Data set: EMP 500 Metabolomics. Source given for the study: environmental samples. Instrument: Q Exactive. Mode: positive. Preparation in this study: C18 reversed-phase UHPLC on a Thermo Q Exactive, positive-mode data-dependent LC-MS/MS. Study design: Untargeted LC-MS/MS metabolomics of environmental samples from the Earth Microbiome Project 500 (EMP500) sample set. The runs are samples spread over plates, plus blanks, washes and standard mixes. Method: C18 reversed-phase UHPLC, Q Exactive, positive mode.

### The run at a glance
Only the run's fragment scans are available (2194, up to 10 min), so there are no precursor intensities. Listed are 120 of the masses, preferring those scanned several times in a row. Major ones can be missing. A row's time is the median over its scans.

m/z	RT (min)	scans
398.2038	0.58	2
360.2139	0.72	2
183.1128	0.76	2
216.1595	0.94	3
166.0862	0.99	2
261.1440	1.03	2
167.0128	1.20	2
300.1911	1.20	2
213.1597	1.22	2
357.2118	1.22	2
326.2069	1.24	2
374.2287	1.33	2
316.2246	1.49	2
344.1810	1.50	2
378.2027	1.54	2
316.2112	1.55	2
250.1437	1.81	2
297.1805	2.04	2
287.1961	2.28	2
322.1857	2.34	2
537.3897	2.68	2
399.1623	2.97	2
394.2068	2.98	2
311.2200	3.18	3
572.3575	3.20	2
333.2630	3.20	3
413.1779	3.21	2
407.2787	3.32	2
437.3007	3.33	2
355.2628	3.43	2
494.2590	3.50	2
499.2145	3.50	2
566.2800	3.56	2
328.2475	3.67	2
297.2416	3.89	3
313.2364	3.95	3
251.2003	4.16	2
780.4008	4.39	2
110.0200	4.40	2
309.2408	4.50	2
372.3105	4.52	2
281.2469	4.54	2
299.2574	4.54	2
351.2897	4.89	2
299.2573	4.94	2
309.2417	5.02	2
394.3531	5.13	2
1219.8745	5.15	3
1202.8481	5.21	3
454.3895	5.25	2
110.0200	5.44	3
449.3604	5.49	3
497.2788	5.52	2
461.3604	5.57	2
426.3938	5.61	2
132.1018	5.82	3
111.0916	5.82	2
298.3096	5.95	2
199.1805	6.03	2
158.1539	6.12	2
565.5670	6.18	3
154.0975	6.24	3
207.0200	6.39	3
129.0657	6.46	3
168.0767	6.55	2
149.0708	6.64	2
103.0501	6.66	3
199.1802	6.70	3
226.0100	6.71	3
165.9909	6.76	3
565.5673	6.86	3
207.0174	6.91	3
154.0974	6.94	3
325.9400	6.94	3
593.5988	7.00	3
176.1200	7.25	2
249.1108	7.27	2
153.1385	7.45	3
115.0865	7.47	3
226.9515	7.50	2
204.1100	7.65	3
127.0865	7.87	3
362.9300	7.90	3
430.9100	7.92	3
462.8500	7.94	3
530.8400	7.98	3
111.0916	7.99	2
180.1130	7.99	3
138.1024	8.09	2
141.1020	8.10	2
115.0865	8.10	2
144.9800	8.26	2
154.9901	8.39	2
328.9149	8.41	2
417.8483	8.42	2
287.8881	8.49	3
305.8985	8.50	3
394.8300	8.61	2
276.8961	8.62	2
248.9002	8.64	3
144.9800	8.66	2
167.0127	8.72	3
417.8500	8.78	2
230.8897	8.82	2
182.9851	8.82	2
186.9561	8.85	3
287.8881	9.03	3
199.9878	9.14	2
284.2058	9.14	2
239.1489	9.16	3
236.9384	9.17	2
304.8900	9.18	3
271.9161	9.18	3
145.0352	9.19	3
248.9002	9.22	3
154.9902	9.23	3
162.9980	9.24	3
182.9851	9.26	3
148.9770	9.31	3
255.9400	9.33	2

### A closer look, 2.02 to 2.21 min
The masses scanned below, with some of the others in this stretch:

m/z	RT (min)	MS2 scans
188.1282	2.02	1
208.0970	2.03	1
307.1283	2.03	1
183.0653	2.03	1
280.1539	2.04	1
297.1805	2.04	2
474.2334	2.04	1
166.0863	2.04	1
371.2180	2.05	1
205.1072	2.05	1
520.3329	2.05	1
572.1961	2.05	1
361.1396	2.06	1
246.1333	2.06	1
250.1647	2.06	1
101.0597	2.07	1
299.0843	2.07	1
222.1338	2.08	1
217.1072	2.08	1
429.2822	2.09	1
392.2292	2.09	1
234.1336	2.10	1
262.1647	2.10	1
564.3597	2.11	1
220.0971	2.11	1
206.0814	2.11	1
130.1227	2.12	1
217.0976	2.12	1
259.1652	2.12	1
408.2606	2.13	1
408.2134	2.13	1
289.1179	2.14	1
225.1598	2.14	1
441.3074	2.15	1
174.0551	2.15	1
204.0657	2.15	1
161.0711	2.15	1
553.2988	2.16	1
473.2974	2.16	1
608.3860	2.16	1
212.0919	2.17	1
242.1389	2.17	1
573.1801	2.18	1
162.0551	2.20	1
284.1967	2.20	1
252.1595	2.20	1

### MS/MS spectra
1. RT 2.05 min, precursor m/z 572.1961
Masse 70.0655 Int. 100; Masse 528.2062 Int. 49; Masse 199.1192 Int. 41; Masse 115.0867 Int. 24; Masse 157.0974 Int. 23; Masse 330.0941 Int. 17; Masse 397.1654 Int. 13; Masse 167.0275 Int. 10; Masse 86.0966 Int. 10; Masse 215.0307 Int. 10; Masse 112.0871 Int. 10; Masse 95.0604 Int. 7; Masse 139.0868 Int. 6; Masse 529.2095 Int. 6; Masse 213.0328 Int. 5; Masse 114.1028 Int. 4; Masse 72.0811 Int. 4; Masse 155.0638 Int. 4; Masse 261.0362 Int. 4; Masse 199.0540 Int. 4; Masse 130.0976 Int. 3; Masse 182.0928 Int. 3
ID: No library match. Formula: undetermined. Losses from the precursor: CO2 to 528.2062. By mass alone: 139.0868 C7H11N2O+, 115.0867 C5H11N2O+, 95.0604 C5H7N2+, 86.0966 C5H12N+, 70.0655 C4H8N+. Commonly read as 70.0655 (proline immonium), though other structures fit.

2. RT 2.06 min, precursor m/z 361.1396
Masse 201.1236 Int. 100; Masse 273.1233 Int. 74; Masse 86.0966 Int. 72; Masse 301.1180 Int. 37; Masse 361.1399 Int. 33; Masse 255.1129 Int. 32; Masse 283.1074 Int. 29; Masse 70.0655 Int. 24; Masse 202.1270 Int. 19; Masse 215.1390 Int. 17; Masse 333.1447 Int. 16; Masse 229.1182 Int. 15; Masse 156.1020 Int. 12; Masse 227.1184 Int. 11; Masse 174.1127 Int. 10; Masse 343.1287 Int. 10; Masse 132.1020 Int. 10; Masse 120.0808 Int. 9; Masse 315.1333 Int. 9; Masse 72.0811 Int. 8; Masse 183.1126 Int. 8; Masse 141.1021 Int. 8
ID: C18H21N2O6+; most likely C18H20N2O6 as [M+H]+. No structure assigned. This scan alone may not settle the call. (p = 0.78)

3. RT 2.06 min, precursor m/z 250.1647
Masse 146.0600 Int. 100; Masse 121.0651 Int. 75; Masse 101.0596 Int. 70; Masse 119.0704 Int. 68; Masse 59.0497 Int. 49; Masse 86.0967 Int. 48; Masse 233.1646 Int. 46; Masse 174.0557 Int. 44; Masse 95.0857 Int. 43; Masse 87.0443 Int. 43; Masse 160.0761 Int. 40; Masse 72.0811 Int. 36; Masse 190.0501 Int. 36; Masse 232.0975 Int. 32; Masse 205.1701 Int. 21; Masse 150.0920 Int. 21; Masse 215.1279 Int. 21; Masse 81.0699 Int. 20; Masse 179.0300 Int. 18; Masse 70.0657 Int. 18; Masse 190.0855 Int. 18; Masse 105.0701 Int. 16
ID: Best ion formula, uncertain: C11H24NO5+. This scan alone may not settle the call. (p = 0.81)

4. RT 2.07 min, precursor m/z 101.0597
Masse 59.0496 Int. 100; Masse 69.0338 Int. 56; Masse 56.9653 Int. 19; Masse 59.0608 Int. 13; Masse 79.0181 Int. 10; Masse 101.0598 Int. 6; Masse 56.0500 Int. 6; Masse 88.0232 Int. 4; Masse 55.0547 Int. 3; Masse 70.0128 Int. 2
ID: Composition C5H9O2+; not identified further. This scan alone may not settle the call. (p = 0.97)

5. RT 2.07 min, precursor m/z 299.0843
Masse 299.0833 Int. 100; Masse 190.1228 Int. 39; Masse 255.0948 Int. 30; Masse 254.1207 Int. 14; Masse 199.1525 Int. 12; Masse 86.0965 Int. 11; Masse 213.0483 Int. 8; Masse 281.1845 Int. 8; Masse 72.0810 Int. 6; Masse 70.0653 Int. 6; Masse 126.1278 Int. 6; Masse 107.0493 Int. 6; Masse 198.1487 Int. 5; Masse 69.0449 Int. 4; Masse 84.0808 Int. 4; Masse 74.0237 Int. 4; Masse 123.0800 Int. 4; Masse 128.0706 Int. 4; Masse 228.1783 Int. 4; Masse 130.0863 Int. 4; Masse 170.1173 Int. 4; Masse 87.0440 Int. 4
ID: Best ion formula, uncertain: C16H15N2O2S+. This scan alone may not settle the call.

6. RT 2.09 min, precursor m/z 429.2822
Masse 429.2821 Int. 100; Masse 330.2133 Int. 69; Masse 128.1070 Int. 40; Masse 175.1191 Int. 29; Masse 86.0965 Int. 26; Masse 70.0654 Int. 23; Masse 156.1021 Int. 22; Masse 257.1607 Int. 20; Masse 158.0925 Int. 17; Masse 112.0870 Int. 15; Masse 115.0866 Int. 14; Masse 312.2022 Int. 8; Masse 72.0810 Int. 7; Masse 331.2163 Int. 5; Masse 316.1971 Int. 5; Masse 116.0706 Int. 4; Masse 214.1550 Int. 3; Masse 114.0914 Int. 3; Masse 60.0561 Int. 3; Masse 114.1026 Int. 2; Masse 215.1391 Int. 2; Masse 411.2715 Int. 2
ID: Assigned ions: 330.2133 C14H28N5O4+, 128.1070 C7H14NO+. C19H37N6O5+; most likely C19H36N6O5 as [M+H]+. No structure assigned. (p = 0.98)

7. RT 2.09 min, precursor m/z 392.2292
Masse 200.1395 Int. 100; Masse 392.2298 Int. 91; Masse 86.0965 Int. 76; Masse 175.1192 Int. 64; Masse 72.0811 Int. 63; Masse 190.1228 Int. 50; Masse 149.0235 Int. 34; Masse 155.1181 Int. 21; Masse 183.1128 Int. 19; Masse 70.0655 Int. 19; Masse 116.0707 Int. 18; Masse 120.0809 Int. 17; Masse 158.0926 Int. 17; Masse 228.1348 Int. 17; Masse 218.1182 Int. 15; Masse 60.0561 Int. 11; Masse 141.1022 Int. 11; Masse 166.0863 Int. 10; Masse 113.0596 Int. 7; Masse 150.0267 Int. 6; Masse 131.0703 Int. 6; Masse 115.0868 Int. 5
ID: Assigned ions: 200.1395 C9H18N3O2+, 175.1192 C6H15N4O2+, 86.0965 C5H12N+. Best ion formula, uncertain: C19H30N5O4+. (p = 0.58).
Candidates for C19H29N5O4 [M+H]+, with the chance of each: 0.11 CC(C)C(=O)NC(Cc1ccccc1)C(=O)NC(CCCN=C(N)N)C(=O)O (in silico); 0.89 other

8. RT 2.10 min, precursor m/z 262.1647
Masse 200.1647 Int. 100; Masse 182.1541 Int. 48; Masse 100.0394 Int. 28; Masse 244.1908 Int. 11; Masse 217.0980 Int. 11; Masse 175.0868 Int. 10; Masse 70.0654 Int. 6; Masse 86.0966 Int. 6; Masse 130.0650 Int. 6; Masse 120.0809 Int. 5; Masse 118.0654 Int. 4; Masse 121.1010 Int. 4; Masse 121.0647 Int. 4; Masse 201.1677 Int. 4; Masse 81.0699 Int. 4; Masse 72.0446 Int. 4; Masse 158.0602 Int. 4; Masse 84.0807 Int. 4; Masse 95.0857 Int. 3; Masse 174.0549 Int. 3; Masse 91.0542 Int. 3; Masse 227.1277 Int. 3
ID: Assigned product ions: 200.1647 C11H22NO2+, 182.1541 C11H20NO+, 100.0394 C4H6NO2+. Best ion formula, uncertain: C12H24NO5+. (p = 0.70)

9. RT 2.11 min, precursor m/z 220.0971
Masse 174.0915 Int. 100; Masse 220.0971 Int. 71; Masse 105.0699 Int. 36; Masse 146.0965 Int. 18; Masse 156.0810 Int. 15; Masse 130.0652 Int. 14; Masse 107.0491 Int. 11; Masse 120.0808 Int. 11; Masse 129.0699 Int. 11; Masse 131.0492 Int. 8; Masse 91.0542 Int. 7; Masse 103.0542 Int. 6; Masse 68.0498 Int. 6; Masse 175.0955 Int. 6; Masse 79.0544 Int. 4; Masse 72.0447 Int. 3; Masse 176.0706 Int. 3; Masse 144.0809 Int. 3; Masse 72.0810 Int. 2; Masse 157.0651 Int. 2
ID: Assigned ions: 174.0915 C11H12NO+, 156.0810 C11H10N+, 146.0965 C10H12N+, 130.0652 C9H8N+, 107.0491 C7H7O+, 105.0699 C8H9+. Composition C12H14NO3+; not identified further. (p = 0.99) Likely class: Carboxylic acids and derivatives.

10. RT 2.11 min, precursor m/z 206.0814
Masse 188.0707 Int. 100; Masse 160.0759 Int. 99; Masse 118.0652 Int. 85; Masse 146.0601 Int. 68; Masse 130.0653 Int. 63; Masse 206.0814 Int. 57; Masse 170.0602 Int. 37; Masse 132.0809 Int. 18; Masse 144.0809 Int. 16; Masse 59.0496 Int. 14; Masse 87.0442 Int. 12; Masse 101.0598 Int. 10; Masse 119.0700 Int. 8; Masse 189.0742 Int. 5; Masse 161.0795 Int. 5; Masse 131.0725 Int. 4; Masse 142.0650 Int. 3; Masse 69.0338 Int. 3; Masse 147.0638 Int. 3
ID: Losses: H2O (water) to 188.0707, H4O2 (two waters) to 170.0602, CH2O2 (formic acid (or H2O + CO)) to 160.0759. Characteristic ions: 130.0653 indolylmethyl (quinolinium). Putatively Indolelactic acid (C11H11NO3, [M+H]+): O=C(O)C(O)Cc1c[nH]c2ccccc12. (Organoheterocyclic compounds > Indoles and derivatives)

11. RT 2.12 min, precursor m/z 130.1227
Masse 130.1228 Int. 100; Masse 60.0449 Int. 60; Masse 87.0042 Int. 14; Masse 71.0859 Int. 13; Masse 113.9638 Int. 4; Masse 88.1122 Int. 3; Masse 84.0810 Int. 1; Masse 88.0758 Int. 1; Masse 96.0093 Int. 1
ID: Peaks explained: 88.1122 C5H14N+, 71.0859 C5H11+, 60.0449 C2H6NO+. C7H16NO+; most likely C7H15NO as [M+H]+. No structure assigned. (p = 0.94).
Candidates for C7H15NO [M+H]+, with the chance of each: 0.07 N-pentylacetamide, CCCCCNC(C)=O; 0.04 N-(3-Methylbutyl)acetamide, CC(=O)NCCC(C)C; 0.89 other

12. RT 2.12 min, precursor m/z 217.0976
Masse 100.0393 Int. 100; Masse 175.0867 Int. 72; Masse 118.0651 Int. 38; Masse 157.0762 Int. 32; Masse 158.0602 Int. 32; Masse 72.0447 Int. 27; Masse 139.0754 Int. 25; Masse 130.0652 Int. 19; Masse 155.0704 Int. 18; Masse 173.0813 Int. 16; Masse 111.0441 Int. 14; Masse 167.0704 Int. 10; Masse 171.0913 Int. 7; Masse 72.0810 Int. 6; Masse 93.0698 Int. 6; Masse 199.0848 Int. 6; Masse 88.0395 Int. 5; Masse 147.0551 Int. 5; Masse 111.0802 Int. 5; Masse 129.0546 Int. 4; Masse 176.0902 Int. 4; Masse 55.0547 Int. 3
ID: Peaks explained: 175.0867 C10H11N2O+, 118.0651 C8H8N+, 100.0393 C4H6NO2+. Composition C12H13N2O2+; not identified further. (p = 1.00) Likely class: Indoles and derivatives.

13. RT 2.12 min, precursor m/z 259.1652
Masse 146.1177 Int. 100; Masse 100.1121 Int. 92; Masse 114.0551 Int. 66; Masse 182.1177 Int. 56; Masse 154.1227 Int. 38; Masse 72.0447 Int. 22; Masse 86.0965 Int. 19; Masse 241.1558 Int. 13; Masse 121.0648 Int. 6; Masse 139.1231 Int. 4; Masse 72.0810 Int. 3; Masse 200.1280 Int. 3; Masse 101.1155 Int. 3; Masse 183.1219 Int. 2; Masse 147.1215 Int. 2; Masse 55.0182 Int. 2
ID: Fragments: 146.1177 C7H16NO2+, 100.1121 C6H14N+. C12H23N2O4+; most likely C12H22N2O4 as [M+H]+. No structure assigned. (p = 0.98)

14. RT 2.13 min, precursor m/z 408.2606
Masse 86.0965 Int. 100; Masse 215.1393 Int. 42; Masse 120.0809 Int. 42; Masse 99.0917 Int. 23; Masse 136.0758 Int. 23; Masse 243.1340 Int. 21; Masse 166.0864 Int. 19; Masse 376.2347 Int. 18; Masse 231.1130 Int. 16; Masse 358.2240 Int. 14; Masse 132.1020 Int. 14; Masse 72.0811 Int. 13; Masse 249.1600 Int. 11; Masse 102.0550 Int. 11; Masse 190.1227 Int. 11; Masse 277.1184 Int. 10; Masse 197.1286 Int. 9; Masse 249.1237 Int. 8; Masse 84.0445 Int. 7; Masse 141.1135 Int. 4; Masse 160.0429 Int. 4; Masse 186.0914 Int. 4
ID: Peaks explained: 215.1393 C10H19N2O3+, 86.0965 C5H12N+. Best ion formula, uncertain: C20H34N5O4+. (p = 0.55) Likely class: Carboxylic acids and derivatives.

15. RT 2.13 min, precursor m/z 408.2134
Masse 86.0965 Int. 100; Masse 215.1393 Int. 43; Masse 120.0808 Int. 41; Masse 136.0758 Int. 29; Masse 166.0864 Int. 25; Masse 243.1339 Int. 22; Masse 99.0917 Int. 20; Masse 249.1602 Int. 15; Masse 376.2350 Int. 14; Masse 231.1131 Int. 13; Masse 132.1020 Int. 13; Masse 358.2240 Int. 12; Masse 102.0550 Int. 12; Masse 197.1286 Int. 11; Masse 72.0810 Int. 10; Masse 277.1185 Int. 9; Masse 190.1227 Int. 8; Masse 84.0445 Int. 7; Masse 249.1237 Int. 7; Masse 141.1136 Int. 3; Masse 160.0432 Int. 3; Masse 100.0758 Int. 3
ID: Fragments: 243.1339 C11H19N2O4+, 215.1393 C10H19N2O3+, 166.0864 C9H12NO2+, 136.0758 C8H10NO+, 120.0808 C8H10N+, 86.0965 C5H12N+. Tentatively Glu-Ile-Phe, CCC(C)C(NC(=O)C(N)CCC(=O)O)C(=O)NC(Cc1ccccc1)C(=O)O or a related isomer (C20H29N3O6, [M+H]+). (p = 0.52). Likely class: Polypeptides.
Candidates for C20H29N3O6 [M+H]+, with the chance of each: 0.14 Glu-Ile-Phe, CCC(C)C(NC(=O)C(N)CCC(=O)O)C(=O)NC(Cc1ccccc1)C(=O)O; 0.03 Glu-Leu-Phe, CC(C)CC(NC(=O)C(N)CCC(=O)O)C(=O)NC(Cc1ccccc1)C(=O)O; 0.83 other

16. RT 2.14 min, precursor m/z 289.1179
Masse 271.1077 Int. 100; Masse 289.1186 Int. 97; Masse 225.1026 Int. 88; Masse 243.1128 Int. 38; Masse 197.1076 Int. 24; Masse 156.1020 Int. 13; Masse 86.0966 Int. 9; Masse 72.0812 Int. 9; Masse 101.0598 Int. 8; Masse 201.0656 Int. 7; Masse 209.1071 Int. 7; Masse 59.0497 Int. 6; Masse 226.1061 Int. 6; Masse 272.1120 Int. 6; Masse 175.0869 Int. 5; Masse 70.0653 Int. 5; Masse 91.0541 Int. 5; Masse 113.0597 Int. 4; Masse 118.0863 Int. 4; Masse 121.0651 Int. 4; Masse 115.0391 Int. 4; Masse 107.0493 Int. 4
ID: Assigned ions: 271.1077 C15H15N2O3+, 243.1128 C14H15N2O2+, 225.1026 C14H13N2O+, 197.1076 C13H13N2+. Tentatively Apaziquone, Cn1c(C=CCO)c(CO)c2c1C(=O)C=C(N1CC1)C2=O (C15H16N2O4, [M+H]+). (p = 0.69).
Candidates for C15H16N2O4 [M+H]+, with the chance of each: 0.69 Apaziquone, Cn1c(C=CCO)c(CO)c2c1C(=O)C=C(N1CC1)C2=O; 0.04 CN1C(=O)C2(O)C(O)CCN2C(=O)C1=Cc1ccccc1; 0.27 other

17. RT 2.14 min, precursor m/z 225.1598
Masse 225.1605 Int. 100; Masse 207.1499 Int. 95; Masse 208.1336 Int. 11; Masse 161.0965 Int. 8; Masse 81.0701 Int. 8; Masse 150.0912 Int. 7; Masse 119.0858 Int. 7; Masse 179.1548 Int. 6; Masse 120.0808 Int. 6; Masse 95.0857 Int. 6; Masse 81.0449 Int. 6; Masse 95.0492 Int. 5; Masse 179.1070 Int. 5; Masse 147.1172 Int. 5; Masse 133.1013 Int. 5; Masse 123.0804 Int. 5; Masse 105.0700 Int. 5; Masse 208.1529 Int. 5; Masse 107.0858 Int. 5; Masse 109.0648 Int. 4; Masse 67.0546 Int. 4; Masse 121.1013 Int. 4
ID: Peaks explained: 208.1336 C12H18NO2+, 207.1499 C12H19N2O+, 161.0965 C11H13O+. C12H21N2O2+; most likely C12H20N2O2 as [M+H]+. No structure assigned. (p = 0.91).
Candidates for C12H20N2O2 [M+H]+, with the chance of each: 0.34 8-(1-methylimidazol-2-yl)octanoic acid, Cn1ccnc1CCCCCCCC(=O)O; 0.04 9-(1H-imidazol-2-yl)nonanoic acid, O=C(O)CCCCCCCCc1ncc[nH]1; 0.62 other

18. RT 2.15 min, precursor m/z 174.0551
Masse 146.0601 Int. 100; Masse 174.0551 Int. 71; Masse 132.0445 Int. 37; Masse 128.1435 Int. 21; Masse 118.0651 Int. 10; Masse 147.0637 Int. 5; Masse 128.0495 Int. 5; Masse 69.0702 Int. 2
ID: Fragments: 146.0601 C9H8NO+, 132.0445 C8H6NO+, 118.0651 C8H8N+. Composition C10H8NO2+; not identified further. (p = 1.00) Likely class: Indoles and derivatives.

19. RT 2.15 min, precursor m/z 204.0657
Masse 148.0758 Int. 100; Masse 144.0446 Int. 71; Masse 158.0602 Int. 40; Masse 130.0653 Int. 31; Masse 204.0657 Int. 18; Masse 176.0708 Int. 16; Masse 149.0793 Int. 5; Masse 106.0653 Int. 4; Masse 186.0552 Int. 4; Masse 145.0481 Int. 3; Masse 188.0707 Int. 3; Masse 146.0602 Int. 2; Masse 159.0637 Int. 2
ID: Assigned product ions: 148.0758 C9H10NO+, 144.0446 C9H6NO+. C11H10NO3+; most likely C11H9NO3 as [M+H]+. No structure assigned. (p = 0.78).
Candidates for C11H9NO3 [M+H]+, with the chance of each: 0.17 Indole-3-pyrubate, O=C(O)C(=O)Cc1c[nH]c2ccccc12; 0.83 other

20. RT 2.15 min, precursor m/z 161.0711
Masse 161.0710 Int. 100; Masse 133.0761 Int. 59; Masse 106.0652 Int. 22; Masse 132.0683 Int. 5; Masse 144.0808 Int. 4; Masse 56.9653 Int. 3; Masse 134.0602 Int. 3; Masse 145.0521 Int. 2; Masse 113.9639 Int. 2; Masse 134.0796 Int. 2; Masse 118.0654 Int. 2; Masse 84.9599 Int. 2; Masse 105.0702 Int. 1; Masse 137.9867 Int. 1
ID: Assigned ions: 134.0602 C8H8NO+, 133.0761 C8H9N2+, 106.0652 C7H8N+. C9H9N2O+; most likely C9H8N2O as [M+H]+. No structure assigned. (p = 0.98).
Candidates for C9H8N2O [M+H]+, with the chance of each: 0.20 N-(1H-indol-3-yl)formamide, O=CNc1c[nH]c2ccccc12; 0.04 4-(1,3-oxazol-5-yl)aniline, Nc1ccc(-c2cnco2)cc1; 0.76 other

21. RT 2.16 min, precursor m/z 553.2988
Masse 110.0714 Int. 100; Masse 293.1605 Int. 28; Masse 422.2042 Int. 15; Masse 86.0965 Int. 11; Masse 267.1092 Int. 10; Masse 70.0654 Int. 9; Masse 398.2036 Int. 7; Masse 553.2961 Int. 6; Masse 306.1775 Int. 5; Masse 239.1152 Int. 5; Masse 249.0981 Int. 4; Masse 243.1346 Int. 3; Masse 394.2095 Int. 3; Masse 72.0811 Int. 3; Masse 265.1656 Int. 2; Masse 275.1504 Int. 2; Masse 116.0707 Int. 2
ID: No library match. Formula: undetermined. By mass alone: 86.0965 C5H12N+, 70.0654 C4H8N+.

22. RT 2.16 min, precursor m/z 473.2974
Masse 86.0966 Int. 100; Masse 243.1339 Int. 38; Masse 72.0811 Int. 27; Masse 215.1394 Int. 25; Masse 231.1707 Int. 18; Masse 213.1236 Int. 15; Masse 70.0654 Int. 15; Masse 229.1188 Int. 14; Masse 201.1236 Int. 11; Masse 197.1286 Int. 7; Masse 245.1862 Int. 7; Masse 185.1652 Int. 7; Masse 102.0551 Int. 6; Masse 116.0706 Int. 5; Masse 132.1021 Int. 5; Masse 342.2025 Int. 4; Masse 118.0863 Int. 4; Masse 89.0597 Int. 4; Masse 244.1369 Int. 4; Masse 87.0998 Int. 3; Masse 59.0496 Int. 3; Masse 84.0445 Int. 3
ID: Peaks explained: 243.1339 C11H19N2O4+, 86.0966 C5H12N+. C22H41N4O7+; most likely C22H40N4O7 as [M+H]+. No structure assigned. (p = 0.98)

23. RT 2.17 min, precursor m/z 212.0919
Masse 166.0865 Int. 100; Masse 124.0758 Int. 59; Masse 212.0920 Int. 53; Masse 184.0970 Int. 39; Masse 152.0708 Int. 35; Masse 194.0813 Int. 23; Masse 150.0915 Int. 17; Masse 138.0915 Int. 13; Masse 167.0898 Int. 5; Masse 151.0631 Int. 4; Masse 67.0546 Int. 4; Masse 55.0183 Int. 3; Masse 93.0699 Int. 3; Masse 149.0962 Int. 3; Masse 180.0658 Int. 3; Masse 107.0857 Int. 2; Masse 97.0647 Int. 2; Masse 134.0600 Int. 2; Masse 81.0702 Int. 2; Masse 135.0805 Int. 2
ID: Peaks explained: 184.0970 C9H14NO3+, 166.0865 C9H12NO2+, 124.0758 C7H10NO+. C10H14NO4+; most likely C10H13NO4 as [M+H]+. No structure assigned. (p = 0.86)

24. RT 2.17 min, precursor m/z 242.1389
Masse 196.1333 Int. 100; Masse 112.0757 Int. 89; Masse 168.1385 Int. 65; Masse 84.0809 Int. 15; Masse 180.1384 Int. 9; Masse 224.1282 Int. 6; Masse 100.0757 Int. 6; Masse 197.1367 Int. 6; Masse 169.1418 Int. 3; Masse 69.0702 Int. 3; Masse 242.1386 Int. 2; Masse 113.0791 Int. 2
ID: Assigned ions: 224.1282 C12H18NO3+, 196.1333 C11H18NO2+, 180.1384 C11H18NO+, 168.1385 C10H18NO+, 112.0757 C6H10NO+, 84.0809 C5H10N+. Composition C12H20NO4+; not identified further. (p = 0.98)

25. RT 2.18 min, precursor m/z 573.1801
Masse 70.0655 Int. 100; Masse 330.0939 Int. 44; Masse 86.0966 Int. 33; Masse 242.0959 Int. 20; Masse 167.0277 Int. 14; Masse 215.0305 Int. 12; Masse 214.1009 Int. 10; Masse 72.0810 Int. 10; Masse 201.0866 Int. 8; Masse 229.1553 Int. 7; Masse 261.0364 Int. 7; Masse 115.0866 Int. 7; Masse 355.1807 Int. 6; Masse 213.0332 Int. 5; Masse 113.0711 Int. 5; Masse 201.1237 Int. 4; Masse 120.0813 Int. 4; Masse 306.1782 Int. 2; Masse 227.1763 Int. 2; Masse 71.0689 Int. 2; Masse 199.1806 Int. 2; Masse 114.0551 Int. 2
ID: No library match. Formula: undetermined. By mass alone: 115.0866 C5H11N2O+, 86.0966 C5H12N+, 72.0810 C4H10N+, 70.0655 C4H8N+. Commonly read as 86.0966 (leucine or isoleucine immonium), 70.0655 (proline immonium), though other structures fit.

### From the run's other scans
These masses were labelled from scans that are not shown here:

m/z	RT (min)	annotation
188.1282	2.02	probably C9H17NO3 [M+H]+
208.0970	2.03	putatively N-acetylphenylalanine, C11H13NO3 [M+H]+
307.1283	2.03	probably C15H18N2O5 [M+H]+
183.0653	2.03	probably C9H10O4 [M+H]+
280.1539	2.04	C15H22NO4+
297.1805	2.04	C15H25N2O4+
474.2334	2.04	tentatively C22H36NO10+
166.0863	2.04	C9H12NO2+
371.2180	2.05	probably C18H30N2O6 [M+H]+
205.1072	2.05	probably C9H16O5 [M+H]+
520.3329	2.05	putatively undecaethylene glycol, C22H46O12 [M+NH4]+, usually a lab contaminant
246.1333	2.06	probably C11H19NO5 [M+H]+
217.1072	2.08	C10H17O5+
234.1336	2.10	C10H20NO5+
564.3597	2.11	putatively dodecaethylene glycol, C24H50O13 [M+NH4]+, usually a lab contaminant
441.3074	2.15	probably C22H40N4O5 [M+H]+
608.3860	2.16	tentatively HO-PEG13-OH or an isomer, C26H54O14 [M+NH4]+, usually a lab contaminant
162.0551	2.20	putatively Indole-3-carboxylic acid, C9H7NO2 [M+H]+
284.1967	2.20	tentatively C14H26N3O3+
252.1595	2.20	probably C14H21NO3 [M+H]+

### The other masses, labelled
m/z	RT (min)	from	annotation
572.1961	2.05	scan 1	unknown
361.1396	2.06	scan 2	probably C18H20N2O6 [M+H]+
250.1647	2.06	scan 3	tentatively C11H24NO5+
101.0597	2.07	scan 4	probably C5H9O2+
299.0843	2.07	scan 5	tentatively C16H15N2O2S+
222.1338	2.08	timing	probably [M+NH4]+ of the molecule that gives 205.1072 (C9H16O5)
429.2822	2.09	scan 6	probably C19H36N6O5 [M+H]+
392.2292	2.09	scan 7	tentatively C19H30N5O4+
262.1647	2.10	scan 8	tentatively C12H24NO5+
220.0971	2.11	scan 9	C12H14NO3+
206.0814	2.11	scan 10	putatively Indolelactic acid, C11H11NO3 [M+H]+
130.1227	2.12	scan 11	probably C7H15NO [M+H]+
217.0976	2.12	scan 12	C12H13N2O2+
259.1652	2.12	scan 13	probably C12H22N2O4 [M+H]+
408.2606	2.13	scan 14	tentatively C20H34N5O4+
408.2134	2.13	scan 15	tentatively Glu-Ile-Phe or an isomer, C20H29N3O6 [M+H]+
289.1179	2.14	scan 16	tentatively Apaziquone, C15H16N2O4 [M+H]+
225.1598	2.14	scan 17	probably C12H20N2O2 [M+H]+
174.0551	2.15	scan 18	C10H8NO2+
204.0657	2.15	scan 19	probably C11H9NO3 [M+H]+
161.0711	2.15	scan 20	probably C9H8N2O [M+H]+
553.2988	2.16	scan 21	unknown
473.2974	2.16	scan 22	probably C22H40N4O7 [M+H]+
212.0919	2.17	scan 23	probably C10H13NO4 [M+H]+
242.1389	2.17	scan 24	C12H20NO4+
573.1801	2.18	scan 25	unknown

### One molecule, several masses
- At 2.05 min, 2 masses probably come from one molecule, C9H16O5: 205.1072 [M+H]+ and 222.1338 [M+NH4]+.